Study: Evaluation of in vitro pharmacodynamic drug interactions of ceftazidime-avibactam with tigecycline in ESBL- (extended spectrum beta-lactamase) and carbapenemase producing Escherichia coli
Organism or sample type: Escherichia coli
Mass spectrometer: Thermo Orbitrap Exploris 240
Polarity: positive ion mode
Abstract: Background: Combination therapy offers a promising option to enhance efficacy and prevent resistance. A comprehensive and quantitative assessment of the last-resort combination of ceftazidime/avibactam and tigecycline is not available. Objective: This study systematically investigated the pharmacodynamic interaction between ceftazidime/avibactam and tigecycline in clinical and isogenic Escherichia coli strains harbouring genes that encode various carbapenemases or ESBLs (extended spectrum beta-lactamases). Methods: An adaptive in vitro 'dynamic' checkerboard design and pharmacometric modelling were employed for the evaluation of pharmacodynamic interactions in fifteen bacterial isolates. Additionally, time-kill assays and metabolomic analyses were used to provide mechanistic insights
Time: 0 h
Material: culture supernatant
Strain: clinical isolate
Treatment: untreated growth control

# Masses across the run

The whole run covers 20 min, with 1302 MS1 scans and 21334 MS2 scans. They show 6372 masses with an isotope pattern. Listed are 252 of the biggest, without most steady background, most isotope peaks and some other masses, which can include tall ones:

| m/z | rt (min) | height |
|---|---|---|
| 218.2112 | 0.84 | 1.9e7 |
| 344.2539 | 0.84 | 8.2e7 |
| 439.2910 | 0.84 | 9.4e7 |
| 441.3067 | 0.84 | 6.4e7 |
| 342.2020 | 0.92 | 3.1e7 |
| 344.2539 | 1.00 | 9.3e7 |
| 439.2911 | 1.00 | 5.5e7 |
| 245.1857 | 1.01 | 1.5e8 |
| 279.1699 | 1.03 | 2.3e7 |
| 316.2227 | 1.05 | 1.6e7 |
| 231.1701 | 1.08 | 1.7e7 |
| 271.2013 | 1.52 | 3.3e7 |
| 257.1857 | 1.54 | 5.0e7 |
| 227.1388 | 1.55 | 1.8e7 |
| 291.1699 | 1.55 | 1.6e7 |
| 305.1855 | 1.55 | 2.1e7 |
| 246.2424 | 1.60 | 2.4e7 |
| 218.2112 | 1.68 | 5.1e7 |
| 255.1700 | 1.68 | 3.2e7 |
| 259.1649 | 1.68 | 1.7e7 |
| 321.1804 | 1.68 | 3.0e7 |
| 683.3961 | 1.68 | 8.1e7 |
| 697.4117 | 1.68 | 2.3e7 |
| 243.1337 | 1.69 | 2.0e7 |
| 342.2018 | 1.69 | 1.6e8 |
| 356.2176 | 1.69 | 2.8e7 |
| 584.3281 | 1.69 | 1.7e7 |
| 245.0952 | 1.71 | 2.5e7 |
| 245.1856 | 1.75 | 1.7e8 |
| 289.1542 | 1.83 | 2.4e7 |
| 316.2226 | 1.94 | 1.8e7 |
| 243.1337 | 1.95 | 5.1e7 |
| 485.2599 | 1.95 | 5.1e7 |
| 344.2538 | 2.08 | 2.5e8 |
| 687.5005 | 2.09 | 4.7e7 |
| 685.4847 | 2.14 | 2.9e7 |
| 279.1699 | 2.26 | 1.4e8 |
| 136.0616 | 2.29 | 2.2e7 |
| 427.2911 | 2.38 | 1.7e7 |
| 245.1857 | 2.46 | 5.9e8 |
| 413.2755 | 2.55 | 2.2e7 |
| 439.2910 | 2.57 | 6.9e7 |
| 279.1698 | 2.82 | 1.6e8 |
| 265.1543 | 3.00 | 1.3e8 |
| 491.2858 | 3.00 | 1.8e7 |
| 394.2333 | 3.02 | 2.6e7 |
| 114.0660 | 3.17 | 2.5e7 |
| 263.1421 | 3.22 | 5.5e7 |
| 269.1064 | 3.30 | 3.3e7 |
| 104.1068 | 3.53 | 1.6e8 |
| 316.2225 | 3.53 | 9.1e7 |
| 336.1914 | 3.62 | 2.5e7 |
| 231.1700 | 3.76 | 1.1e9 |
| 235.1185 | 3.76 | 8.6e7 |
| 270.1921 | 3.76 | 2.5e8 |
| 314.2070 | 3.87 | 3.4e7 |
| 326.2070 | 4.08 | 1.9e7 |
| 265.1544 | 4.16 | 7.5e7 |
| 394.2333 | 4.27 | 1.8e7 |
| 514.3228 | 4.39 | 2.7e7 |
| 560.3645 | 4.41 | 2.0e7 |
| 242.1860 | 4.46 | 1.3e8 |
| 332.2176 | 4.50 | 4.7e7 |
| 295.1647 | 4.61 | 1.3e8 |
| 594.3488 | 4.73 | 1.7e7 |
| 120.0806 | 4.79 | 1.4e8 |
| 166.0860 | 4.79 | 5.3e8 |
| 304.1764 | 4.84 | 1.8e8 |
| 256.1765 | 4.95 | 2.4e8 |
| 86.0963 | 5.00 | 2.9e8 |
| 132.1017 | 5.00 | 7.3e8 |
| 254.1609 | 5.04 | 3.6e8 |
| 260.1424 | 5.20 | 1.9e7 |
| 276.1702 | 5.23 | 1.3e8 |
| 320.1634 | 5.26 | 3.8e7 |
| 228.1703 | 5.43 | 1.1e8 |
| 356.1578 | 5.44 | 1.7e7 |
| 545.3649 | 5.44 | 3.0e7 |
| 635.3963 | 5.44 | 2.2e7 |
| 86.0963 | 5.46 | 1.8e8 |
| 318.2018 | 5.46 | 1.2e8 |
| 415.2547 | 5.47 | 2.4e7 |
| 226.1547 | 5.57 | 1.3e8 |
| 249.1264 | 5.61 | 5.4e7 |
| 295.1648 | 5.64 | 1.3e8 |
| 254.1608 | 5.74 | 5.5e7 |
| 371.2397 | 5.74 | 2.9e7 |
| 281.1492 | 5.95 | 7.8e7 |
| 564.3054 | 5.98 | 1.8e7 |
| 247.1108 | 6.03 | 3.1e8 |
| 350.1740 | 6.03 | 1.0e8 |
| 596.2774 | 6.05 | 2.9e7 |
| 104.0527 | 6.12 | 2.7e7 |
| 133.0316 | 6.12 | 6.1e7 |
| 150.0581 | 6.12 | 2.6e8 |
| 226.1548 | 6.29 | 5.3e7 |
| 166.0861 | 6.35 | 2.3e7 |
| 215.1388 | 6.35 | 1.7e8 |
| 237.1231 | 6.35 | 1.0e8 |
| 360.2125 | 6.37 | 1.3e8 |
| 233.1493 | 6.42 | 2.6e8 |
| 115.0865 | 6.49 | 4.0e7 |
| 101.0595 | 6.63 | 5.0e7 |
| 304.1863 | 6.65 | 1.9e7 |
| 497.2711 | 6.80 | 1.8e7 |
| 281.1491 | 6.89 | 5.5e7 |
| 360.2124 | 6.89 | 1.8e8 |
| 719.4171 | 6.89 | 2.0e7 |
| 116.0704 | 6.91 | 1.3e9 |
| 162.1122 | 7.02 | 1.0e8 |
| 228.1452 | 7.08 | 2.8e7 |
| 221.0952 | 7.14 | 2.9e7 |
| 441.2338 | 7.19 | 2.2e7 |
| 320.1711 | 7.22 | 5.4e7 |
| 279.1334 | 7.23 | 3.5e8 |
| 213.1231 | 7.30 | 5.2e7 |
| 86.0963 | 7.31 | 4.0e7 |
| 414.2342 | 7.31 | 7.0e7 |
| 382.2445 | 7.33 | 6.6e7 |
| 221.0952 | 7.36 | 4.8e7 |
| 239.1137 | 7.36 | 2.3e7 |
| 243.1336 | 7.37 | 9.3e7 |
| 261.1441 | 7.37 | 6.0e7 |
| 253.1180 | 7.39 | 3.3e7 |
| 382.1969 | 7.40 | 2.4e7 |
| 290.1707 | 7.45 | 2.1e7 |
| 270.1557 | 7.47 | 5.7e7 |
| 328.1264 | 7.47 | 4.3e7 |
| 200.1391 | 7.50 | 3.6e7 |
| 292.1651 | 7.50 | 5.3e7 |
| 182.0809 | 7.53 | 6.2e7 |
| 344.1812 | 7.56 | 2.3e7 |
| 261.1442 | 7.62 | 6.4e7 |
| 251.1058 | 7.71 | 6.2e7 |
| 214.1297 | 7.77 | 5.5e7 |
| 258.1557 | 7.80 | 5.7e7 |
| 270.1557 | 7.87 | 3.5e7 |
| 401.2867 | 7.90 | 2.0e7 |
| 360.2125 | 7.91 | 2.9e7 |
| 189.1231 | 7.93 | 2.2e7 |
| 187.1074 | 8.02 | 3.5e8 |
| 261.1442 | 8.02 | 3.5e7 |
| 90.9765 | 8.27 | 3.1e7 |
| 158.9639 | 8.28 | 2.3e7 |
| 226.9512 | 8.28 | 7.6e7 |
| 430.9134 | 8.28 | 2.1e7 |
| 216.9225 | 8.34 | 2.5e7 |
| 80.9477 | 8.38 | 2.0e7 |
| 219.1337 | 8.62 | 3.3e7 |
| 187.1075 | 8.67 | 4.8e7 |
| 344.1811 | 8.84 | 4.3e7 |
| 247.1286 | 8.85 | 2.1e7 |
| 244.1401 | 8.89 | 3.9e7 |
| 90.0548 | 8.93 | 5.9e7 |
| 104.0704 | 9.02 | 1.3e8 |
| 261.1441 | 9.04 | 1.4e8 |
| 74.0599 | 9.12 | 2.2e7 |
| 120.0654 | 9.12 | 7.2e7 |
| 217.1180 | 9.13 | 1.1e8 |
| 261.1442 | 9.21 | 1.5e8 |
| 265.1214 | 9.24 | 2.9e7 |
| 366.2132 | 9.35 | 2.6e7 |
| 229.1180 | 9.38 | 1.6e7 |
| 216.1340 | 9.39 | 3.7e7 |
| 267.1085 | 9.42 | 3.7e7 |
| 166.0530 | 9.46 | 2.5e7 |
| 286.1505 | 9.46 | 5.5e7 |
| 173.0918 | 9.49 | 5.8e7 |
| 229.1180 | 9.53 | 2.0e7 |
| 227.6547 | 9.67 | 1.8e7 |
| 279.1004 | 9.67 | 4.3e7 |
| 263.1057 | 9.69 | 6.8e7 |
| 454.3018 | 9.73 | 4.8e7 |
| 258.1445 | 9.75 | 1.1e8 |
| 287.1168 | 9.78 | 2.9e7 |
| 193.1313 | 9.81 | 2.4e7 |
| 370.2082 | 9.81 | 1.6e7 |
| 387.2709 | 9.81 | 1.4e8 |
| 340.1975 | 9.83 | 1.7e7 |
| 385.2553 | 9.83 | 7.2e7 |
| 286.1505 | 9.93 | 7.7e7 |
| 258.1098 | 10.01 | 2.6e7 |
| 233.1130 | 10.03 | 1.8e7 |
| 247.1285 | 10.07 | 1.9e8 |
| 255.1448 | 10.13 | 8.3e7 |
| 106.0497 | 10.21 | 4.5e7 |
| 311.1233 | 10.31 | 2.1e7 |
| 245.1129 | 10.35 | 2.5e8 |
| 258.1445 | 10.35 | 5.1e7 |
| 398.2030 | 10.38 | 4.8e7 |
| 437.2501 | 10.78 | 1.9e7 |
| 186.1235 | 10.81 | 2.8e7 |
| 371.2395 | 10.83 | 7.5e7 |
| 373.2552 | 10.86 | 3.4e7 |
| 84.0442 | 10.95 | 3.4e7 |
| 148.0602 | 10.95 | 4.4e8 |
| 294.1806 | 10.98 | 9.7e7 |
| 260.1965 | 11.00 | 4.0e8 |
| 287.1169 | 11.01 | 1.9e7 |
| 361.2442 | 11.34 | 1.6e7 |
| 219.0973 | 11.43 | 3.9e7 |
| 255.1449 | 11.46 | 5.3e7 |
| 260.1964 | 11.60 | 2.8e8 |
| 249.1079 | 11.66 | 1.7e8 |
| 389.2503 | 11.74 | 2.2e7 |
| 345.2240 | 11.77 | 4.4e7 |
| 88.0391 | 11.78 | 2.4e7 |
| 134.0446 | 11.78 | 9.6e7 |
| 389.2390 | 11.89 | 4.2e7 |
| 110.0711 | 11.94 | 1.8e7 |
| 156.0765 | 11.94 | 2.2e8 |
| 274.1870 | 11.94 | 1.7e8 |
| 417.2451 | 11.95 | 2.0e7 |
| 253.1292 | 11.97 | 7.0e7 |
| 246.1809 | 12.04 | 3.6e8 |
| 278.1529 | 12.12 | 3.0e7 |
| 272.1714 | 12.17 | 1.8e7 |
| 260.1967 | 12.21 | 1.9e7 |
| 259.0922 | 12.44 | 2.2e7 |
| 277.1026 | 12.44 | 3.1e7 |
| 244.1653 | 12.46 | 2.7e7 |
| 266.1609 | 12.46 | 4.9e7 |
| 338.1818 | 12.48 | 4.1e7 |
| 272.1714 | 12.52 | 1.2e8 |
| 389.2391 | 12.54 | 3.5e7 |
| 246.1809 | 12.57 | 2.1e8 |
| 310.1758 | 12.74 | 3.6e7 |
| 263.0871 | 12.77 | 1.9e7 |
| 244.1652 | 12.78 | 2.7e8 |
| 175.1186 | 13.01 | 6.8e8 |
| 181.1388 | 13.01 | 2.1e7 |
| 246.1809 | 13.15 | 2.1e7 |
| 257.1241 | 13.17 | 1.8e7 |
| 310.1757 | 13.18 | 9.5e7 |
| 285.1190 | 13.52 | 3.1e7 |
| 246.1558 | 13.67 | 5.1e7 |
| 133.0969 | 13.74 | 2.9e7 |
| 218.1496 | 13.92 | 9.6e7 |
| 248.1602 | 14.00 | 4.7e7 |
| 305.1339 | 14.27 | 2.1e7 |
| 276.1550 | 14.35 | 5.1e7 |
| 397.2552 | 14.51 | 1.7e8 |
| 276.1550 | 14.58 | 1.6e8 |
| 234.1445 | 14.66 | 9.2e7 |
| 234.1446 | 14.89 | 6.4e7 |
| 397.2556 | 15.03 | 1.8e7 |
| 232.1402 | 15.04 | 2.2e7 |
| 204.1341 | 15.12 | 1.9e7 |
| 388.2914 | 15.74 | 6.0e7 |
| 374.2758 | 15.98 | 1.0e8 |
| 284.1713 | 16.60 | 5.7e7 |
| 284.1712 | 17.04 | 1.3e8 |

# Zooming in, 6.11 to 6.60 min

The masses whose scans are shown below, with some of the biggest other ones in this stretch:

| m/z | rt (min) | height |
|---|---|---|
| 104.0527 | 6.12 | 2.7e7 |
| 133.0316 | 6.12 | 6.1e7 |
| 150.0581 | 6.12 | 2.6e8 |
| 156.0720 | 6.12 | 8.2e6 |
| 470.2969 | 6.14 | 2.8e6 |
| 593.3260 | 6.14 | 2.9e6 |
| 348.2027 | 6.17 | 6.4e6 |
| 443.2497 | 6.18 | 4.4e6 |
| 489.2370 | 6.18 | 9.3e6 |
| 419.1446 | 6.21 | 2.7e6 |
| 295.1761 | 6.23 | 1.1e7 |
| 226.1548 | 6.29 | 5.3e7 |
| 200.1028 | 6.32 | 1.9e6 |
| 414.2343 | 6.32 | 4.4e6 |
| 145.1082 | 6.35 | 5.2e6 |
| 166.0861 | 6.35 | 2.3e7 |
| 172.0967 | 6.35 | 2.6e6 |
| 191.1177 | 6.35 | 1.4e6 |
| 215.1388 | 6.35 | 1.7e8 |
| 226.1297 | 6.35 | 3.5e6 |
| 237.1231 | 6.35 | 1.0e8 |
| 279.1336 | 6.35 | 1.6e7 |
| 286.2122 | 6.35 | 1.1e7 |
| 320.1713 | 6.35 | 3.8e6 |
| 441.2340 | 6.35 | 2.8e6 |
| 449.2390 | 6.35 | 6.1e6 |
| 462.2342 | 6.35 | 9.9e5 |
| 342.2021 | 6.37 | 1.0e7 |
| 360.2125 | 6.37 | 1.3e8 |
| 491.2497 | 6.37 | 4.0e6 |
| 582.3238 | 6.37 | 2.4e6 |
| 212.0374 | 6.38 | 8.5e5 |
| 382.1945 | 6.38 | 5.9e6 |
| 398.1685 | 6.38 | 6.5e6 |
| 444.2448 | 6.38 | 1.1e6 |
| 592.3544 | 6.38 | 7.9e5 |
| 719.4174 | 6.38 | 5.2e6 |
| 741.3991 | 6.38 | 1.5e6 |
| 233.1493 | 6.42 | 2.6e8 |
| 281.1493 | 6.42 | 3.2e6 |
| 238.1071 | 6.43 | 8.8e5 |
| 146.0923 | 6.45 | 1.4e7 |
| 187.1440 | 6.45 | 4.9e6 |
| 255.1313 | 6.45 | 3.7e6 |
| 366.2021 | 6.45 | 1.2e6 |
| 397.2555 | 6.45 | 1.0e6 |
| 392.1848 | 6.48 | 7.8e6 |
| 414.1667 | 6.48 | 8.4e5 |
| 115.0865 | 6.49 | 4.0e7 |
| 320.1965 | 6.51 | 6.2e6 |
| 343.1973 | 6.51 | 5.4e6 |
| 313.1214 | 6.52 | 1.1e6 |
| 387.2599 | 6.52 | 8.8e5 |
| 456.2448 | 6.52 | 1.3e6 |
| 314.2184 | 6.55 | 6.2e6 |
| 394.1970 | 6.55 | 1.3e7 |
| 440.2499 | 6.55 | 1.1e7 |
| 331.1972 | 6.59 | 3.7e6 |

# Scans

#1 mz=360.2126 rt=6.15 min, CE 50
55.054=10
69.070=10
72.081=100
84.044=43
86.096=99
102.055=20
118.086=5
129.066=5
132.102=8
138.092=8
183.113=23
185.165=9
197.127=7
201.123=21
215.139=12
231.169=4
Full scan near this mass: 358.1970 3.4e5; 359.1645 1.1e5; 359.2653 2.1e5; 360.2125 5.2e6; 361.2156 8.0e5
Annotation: Tentatively Glu-Val-Leu, CC(C)CC(NC(=O)C(NC(=O)C(N)CCC(=O)O)C(C)C)C(=O)O or a related isomer (C16H29N3O6, [M+H]+). (p = 0.52).
Peaks:
  55.054 = C4H7+
  69.070 = C5H9+
  72.081 = C4H10N+
  84.044 = C4H6NO+
  86.096 = C5H12N+
  102.055 = C4H8NO2+
  118.086 = C5H12NO2+
  129.066 = C5H9N2O2+
  132.102 = C6H14NO2+
  138.092 = C8H12NO+
  183.113 = C9H15N2O2+ (C7H15NO4 lost)
  185.165 = C10H21N2O+ (C6H9NO5 lost)
  201.123 = C9H17N2O3+ (C7H13NO3 lost)
  215.139 = C10H19N2O3+ (C6H11NO3 lost)
  231.169 = C11H23N2O3+ (C5H7NO3 lost)

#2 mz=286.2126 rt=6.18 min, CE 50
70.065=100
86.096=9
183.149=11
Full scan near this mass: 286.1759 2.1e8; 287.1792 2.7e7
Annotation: Ion C14H28N3O3+, likely [M+H]+ of C14H27N3O3; structure open. (p = 0.96). Class: Carboxylic acids and derivatives.
Peaks:
  70.065 = C4H8N+
  86.096 = C5H12N+
  183.149 = C10H19N2O+ (C4H9NO2 lost)

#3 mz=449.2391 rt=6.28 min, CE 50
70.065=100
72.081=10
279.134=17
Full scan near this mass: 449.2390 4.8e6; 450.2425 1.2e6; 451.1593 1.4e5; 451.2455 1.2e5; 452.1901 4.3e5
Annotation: Ion C22H33N4O6+, likely [M+H]+ of C22H32N4O6; structure open. (p = 1.00).
Structure candidates for C22H32N4O6 [M+H]+, most likely first:
  CC(N)C(=O)NC(C(=O)N1CCCC1C(=O)NC(Cc1ccc(O)cc1)C(=O)O)C(C)C (in silico) 10%
  something else 90%
Peaks:
  70.065 = C4H8N+
  72.081 = C4H10N+
  279.134 = C14H19N2O4+ (C8H14N2O2 lost)

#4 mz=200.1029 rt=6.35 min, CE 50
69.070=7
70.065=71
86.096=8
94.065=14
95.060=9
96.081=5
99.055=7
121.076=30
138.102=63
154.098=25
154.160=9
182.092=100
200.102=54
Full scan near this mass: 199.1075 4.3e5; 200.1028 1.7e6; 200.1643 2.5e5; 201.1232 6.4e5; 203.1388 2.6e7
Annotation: Ion C8H14N3O3+, likely [M+H]+ of C8H13N3O3; structure open. (p = 0.75). Class: Carboxylic acids and derivatives.
Peaks:
  69.070 = C5H9+ (C3H5N3O3 lost)
  70.065 = C4H8N+ (C4H6N2O3 lost)
  86.096 = C5H12N+ (C3H2N2O3 lost)
  94.065 = C6H8N+ (C2H6N2O3 lost)
  95.060 = C5H7N2+ (C3H7NO3 lost)
  96.081 = C6H10N+ (C2H4N2O3 lost)
  99.055 = C4H7N2O+ (C4H7NO2 lost)
  121.076 = C7H9N2+ (CH5NO3 lost)
  138.102 = C7H12N3+ (CH2O3 lost)
  154.098 = C7H12N3O+ (CH2O2 lost)
  182.092 = C8H12N3O2+ (H2O lost)
  200.102 = precursor

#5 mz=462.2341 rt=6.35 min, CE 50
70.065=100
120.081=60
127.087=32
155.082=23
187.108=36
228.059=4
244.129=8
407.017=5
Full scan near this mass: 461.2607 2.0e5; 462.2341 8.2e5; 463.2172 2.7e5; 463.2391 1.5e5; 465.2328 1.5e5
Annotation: Ion C22H32N5O6+, likely [M+H]+ of C22H31N5O6; structure open. (p = 1.00). Class: Polypeptides.
Structure candidates for C22H31N5O6 [M+H]+, most likely first:
  CC(NC(=O)C1CCCN1C(=O)CNC(=O)C(C)NC(=O)C(N)Cc1ccccc1)C(=O)O (in silico) 14%
  CC(N)C(=O)NC(Cc1ccccc1)C(=O)NCC(=O)N1CCCC1C(=O)NC(C)C(=O)O (in silico) 7%
  something else 79%
Peaks:
  70.065 = C4H8N+
  120.081 = C8H10N+
  127.087 = C6H11N2O+
  155.082 = C7H11N2O2+
  187.108 = C8H15N2O3+
  244.129 = C10H18N3O4+

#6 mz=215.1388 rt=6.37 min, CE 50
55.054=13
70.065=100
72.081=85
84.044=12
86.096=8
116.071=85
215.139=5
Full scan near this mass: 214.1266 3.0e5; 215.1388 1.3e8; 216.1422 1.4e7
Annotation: This mass peaks at the same time as that of scan 1, which has this ion among its fragments, so it may be a piece broken off in the ion source. Without that clue: C10H18N2O3, [M+H]+: Valylproline or an isomer (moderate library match). CC(C)C(N)C(=O)N1CCCC1C(=O)O.
Peaks:
  55.054 = C4H7+ (C6H12N2O3 lost)
  70.065 = C4H8N+ (C6H11NO3 lost)
  72.081 = C4H10N+ (C6H9NO3 lost)
  84.044 = C4H6NO+ (C6H13NO2 lost)
  86.096 = C5H12N+ (C5H7NO3 lost)
  116.071 = C5H10NO2+ (C5H9NO lost)
  215.139 = precursor

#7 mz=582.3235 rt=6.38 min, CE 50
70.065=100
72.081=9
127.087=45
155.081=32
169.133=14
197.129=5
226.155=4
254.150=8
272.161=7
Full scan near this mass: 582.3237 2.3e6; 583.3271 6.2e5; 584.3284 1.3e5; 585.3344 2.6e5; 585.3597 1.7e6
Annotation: Composition C26H44N7O8+; not identified further. (p = 0.94).
Peaks:
  70.065 = C4H8N+
  72.081 = C4H10N+
  127.087 = C6H11N2O+
  155.081 = C7H11N2O2+
  169.133 = C9H17N2O+
  197.129 = C10H17N2O2+
  226.155 = C11H20N3O2+
  254.150 = C12H20N3O3+
  272.161 = C13H18N7+

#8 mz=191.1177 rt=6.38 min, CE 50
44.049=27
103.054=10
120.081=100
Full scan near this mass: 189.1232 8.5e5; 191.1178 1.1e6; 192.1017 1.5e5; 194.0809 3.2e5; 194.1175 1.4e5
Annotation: Composition C11H15N2O+; not identified further. (p = 1.00).
Peaks:
  44.049 = C2H6N+ (C9H9NO lost)
  103.054 = C8H7+ (C3H8N2O lost)
  120.081 = C8H10N+ (C3H5NO lost)

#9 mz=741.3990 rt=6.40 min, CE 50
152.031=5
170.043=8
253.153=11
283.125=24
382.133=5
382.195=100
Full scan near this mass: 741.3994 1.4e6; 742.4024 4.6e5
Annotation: This mass peaks at the same time as that of scan 1, and the two masses fit one molecule, C16H29N3O6, as [M+H]+ there and [2M+Na]+ here. That would make the ion C32H58N6NaO12+.
Peaks:
  152.031 = C5H7NNaO3+
  170.043 = C5H9NNaO4+
  382.195 = C16H29N3NaO6+

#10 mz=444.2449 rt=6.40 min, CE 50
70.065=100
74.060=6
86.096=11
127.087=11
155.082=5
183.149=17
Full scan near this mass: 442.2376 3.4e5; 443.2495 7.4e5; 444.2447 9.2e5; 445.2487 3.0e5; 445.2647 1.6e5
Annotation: Ion C19H34N5O7+, likely [M+H]+ of C19H33N5O7; structure open. (p = 0.99).
Peaks:
  70.065 = C4H8N+
  74.060 = C3H8NO+
  86.096 = C5H12N+
  127.087 = C6H11N2O+
  155.082 = C7H11N2O2+
  183.149 = C10H19N2O+

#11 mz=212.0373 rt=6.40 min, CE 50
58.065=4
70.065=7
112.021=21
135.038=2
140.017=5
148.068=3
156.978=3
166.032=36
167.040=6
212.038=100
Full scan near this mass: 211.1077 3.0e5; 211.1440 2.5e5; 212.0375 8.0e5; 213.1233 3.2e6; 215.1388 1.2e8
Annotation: Ion C9H10NO3S+, likely [M+H]+ of C9H9NO3S; structure open. (p = 0.81).
Peaks:
  112.021 = C5H6NS+ (C4H4O3 lost)
  140.017 = C6H6NOS+ (C3H4O2 lost)
  166.032 = C8H8NOS+ (CH2O2 lost)
  167.040 = C8H9NOS+•
  212.038 = precursor

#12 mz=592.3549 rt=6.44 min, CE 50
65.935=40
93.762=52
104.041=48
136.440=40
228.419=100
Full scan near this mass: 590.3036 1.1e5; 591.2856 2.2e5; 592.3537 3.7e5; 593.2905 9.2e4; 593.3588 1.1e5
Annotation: Best ion formula, uncertain: C26H50N5O10+. This ion alone may not settle the call. Some main peaks are unassigned, so the spectrum may be mixed.

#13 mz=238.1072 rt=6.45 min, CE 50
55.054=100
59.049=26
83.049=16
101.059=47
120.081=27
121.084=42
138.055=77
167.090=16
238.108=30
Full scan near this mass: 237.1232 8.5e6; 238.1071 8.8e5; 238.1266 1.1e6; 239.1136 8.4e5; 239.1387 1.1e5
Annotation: Ion C12H16NO4+, likely [M]+ of C12H16NO4; structure open. (p = 0.81) The spectrum may be mixed.
Structure candidates for C12H16NO4 [M]+, most likely first:
  Cc1ccc(C(=O)O)c[n+]1CCCCC(=O)O (in silico) 14%
  Cc1cc(C(=O)O)cc[n+]1CCCCC(=O)O (in silico) 3%
  something else 83%
Peaks:
  55.054 = C4H7+ (C8H9NO4 lost)
  59.049 = C3H7O+ (C9H9NO3 lost)
  83.049 = C5H7O+ (C7H9NO3 lost)
  101.059 = C5H9O2+ (C7H7NO2 lost)
  120.081 = C8H10N+ (C4H6O4 lost)
  138.055 = C7H8NO2+ (C5H8O2 lost)
  238.108 = precursor

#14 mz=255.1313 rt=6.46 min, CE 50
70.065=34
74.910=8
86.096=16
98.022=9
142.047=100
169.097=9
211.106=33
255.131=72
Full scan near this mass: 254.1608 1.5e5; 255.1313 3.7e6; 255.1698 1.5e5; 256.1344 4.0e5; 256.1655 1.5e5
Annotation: Ion C10H20N2NaO4+, likely [M+Na]+ of C10H20N2O4; structure open. (p = 0.99).
Structure candidates for C10H20N2O4 [M+Na]+, most likely first:
  Thr-Ile, CCC(C)C(NC(=O)C(N)C(C)O)C(=O)O 15%
  Threonylleucine, CC(C)CC(NC(=O)C(N)C(C)O)C(=O)O 7%
  something else 78%
Peaks:
  70.065 = C4H8N+ (C6H12NNaO4 lost)
  86.096 = C5H12N+ (C5H8NNaO4 lost)
  98.022 = C2H5NNaO2+ (C8H15NO2 lost)
  142.047 = C4H9NNaO3+ (C6H11NO lost)
  169.097 = C8H13N2O2+
  211.106 = C8H16N2NaO3+ (C2H4O lost)
  255.131 = precursor

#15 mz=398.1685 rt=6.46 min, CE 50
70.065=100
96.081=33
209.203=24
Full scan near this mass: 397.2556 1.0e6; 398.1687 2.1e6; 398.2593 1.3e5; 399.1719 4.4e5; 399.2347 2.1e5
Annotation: This mass peaks at the same time as that of scan 1, and the two masses fit one molecule, C16H29N3O6, as [M+H]+ there and [M+K]+ here. Going by this scan only: Tentatively Glu-Ile-Val, CCC(C)C(NC(=O)C(N)CCC(=O)O)C(=O)NC(C(=O)O)C(C)C or a related isomer (C16H29N3O6, [M+K]+). This ion alone may not settle the call. (p = 0.51).
Peaks:
  70.065 = C4H8N+
  96.081 = C6H10N+

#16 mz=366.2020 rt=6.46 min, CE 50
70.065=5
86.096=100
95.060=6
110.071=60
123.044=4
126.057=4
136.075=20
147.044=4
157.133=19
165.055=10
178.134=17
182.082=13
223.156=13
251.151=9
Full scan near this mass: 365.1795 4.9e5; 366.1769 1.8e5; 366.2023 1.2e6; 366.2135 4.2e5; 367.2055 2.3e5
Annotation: Ion C18H28N3O5+, likely [M+H]+ of C18H27N3O5; structure open. (p = 1.00). Class: Polypeptides.
Structure candidates for C18H27N3O5 [M+H]+, most likely first:
  Leu-Ala-Tyr, CC(C)CC(N)C(=O)NC(C)C(=O)NC(Cc1ccc(O)cc1)C(=O)O 16%
  Ile-Ala-Tyr, CCC(C)C(N)C(=O)NC(C)C(=O)NC(Cc1ccc(O)cc1)C(=O)O 10%
  something else 74%
Peaks:
  70.065 = C4H8N+
  86.096 = C5H12N+
  95.060 = C5H7N2+
  110.071 = C5H8N3+
  123.044 = C7H7O2+
  136.075 = C8H10NO+
  147.044 = C9H7O2+
  157.133 = C8H17N2O+
  165.055 = C9H9O3+
  178.134 = C10H16N3+ (C8H12O5 lost)
  182.082 = C9H12NO3+ (C9H16N2O2 lost)
  223.156 = C13H21NO2+•

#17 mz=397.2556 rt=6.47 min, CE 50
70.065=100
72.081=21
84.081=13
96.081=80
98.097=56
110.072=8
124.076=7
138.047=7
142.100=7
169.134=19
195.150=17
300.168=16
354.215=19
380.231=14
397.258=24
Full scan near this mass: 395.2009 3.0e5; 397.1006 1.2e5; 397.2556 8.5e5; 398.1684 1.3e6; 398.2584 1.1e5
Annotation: Best ion formula, uncertain: C18H33N6O4+. (p = 0.53).
Peaks:
  70.065 = C4H8N+
  72.081 = C4H10N+
  84.081 = C5H10N+
  96.081 = C6H10N+
  98.097 = C6H12N+
  110.072 = C5H8N3+
  124.076 = C7H10NO+
  169.134 = C9H17N2O+
  195.150 = C11H19N2O+
  300.168 = C15H20N6O+•
  397.258 = precursor

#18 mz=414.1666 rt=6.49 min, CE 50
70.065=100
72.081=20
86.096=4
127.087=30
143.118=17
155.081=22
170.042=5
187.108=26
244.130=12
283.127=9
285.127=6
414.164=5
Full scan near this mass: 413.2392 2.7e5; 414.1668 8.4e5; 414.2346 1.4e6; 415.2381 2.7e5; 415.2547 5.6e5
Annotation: Tentatively Glu-Leu-Met, CSCCC(NC(=O)C(CC(C)C)NC(=O)C(N)CCC(=O)O)C(=O)O or a related isomer (C16H29N3O6S, [M+Na]+). This ion alone may not settle the call. (p = 0.51) The spectrum may be mixed.
Peaks:
  70.065 = C4H8N+
  72.081 = C4H10N+
  86.096 = C5H12N+
  127.087 = C6H11N2O+
  143.118 = C7H15N2O+
  155.081 = C7H11N2O2+
  170.042 = C5H9NNaO4+
  187.108 = C8H15N2O3+
  283.127 = C11H20N2NaO5+ (C5H9NOS lost)
  285.127 = C13H21N2O3S+ (C3H8NNaO3 lost)
  414.164 = precursor

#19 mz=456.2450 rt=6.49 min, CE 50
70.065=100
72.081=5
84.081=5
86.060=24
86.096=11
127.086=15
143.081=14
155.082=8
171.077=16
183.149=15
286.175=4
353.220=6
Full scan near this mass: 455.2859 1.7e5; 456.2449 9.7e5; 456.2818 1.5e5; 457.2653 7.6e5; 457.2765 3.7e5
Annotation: Ion C20H34N5O7+, likely [M+H]+ of C20H33N5O7; structure open. (p = 1.00).
Peaks:
  70.065 = C4H8N+
  72.081 = C4H10N+
  84.081 = C5H10N+
  86.060 = C4H8NO+
  86.096 = C5H12N+
  127.086 = C6H11N2O+
  143.081 = C6H11N2O2+
  155.082 = C7H11N2O2+
  171.077 = C7H11N2O3+
  183.149 = C10H19N2O+
  286.175 = C13H24N3O4+ (C7H10N2O3 lost)

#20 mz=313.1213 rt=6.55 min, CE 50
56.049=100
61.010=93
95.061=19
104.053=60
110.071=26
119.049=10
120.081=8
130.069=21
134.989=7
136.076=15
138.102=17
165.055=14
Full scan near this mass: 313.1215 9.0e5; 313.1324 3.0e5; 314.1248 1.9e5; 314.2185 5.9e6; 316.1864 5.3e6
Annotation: [M+H]+ of C14H20N2O4S; probably Methionyl-tyrosine, CSCCC(N)C(=O)NC(Cc1ccc(O)cc1)C(=O)O or a near isomer. (p = 0.74).
Peaks:
  56.049 = C3H6N+
  61.010 = C2H5S+
  95.061 = C5H7N2+
  104.053 = C4H10NS+
  119.049 = C8H7O+ (C6H14N2O3S lost)
  120.081 = C8H10N+ (C6H11NO4S lost)
  130.069 = C6H12NS+ (C8H9NO4 lost)
  136.076 = C8H10NO+ (C6H11NO3S lost)
  165.055 = C9H9O3+ (C5H12N2OS lost)

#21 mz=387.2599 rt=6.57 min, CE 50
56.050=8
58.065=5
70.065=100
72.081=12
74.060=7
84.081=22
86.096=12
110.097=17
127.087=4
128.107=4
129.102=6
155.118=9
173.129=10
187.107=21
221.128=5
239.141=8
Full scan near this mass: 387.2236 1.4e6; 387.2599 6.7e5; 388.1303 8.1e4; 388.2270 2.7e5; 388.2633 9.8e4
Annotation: Best ion formula, uncertain: C18H35N4O5+. (p = 0.53) The spectrum may be mixed.
Peaks:
  56.050 = C3H6N+
  58.065 = C3H8N+
  70.065 = C4H8N+
  72.081 = C4H10N+
  74.060 = C3H8NO+
  84.081 = C5H10N+
  86.096 = C5H12N+
  110.097 = C7H12N+
  127.087 = C6H11N2O+
  128.107 = C7H14NO+
  129.102 = C6H13N2O+
  155.118 = C8H15N2O+
  173.129 = C8H17N2O2+
  187.107 = C8H15N2O3+

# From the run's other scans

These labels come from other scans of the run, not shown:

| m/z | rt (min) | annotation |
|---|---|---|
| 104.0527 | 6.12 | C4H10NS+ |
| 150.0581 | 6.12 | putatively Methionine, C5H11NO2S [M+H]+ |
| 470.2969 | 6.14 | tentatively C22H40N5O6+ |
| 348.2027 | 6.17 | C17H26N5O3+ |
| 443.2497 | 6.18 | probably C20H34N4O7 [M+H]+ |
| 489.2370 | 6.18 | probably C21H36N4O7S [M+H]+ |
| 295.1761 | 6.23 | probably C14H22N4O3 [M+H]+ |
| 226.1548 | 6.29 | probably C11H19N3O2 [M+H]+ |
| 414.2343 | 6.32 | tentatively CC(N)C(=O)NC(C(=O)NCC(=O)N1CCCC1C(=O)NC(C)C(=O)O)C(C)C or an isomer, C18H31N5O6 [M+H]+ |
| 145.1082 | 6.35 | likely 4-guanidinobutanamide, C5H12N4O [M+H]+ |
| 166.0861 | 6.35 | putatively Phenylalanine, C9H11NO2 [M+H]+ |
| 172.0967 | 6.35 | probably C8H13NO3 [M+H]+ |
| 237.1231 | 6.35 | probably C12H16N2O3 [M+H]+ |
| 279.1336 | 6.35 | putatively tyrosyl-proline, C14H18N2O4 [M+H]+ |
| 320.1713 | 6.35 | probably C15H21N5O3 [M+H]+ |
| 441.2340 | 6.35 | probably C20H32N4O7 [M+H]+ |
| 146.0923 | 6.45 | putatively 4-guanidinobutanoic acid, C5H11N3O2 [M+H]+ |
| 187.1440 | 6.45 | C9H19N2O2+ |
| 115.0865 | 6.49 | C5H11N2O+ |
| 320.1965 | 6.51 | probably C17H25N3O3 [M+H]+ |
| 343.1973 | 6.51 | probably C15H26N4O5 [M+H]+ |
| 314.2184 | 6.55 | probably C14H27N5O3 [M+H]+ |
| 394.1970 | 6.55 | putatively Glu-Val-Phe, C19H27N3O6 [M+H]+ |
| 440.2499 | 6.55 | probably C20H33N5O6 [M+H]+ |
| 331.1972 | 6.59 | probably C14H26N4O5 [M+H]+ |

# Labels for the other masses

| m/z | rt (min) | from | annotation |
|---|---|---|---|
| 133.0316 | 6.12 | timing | probably [M+H-NH3]+ of the molecule that gives 150.0581 (putatively Methionine) |
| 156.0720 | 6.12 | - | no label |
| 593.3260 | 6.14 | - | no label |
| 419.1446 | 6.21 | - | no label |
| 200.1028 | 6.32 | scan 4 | probably C8H13N3O3 [M+H]+ |
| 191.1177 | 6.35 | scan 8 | C11H15N2O+ |
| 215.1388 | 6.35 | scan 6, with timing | tentatively Valylproline or an isomer, C10H18N2O3 [M+H]+, though it may just be an in-source fragment of the molecule that gives 360.2125 (tentatively Glu-Val-Leu or an isomer) |
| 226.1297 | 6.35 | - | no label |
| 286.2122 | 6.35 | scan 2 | probably C14H27N3O3 [M+H]+ |
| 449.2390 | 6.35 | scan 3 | probably C22H32N4O6 [M+H]+ |
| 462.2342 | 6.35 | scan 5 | probably C22H31N5O6 [M+H]+ |
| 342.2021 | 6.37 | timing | probably [M+H-H2O]+ of the molecule that gives 360.2125 (tentatively Glu-Val-Leu or an isomer) |
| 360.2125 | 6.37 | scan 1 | tentatively Glu-Val-Leu or an isomer, C16H29N3O6 [M+H]+ |
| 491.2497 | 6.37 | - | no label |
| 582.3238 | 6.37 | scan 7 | C26H44N7O8+ |
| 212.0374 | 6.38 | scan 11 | probably C9H9NO3S [M+H]+ |
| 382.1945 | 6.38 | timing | probably [M+Na]+ of the molecule that gives 360.2125 (tentatively Glu-Val-Leu or an isomer) |
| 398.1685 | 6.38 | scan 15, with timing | tentatively Glu-Ile-Val or an isomer, C16H29N3O6 [M+K]+, though it may just be [M+K]+ of the molecule that gives 360.2125 (tentatively Glu-Val-Leu or an isomer) |
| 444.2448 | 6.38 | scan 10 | probably C19H33N5O7 [M+H]+ |
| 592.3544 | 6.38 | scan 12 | tentatively C26H50N5O10+ (the spectrum may be mixed) |
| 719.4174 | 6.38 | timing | probably [2M+H]+ of the molecule that gives 360.2125 (tentatively Glu-Val-Leu or an isomer) |
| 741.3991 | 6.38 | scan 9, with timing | probably [2M+Na]+ of the molecule that gives 360.2125 (tentatively Glu-Val-Leu or an isomer) |
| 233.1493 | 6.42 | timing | probably [M+H]+ of the molecule that gives 255.1313 (C10H20N2O4) |
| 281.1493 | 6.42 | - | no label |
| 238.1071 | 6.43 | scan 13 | probably C12H16NO4 [M]+ (the spectrum may be mixed) |
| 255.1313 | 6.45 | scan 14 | probably C10H20N2O4 [M+Na]+ |
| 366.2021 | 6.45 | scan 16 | probably C18H27N3O5 [M+H]+ |
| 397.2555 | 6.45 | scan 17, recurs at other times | tentatively C18H33N6O4+ (perhaps background, or a peak's tail) |
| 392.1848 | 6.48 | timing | probably [M+H]+ of the molecule that gives 414.1667 (tentatively Glu-Leu-Met or an isomer) |
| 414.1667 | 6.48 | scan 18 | tentatively Glu-Leu-Met or an isomer, C16H29N3O6S [M+Na]+ (the spectrum may be mixed) |
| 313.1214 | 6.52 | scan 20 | likely Methionyl-tyrosine or an isomer, C14H20N2O4S [M+H]+ |
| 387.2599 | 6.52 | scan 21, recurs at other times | tentatively C18H35N4O5+ (the spectrum may be mixed) (perhaps background, or a peak's tail) |
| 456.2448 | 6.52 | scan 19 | probably C20H33N5O7 [M+H]+ |

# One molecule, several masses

- At 6.12 min, 2 masses probably come from one molecule, putatively Methionine (C5H11NO2S): 150.0581 [M+H]+ and 133.0316 [M+H-NH3]+.
- At 6.37 min, 5 masses probably come from one molecule, tentatively Glu-Val-Leu or an isomer (C16H29N3O6): 360.2125 [M+H]+, 382.1945 [M+Na]+, 342.2021 [M+H-H2O]+, 719.4174 [2M+H]+ and 741.3991 [2M+Na]+.
- At 6.45 min, 2 masses probably come from one molecule, C10H20N2O4: 255.1313 [M+Na]+ and 233.1493 [M+H]+.
- At 6.48 min, 2 masses probably come from one molecule, tentatively Glu-Leu-Met or an isomer (C16H29N3O6S): 414.1667 [M+Na]+ and 392.1848 [M+H]+.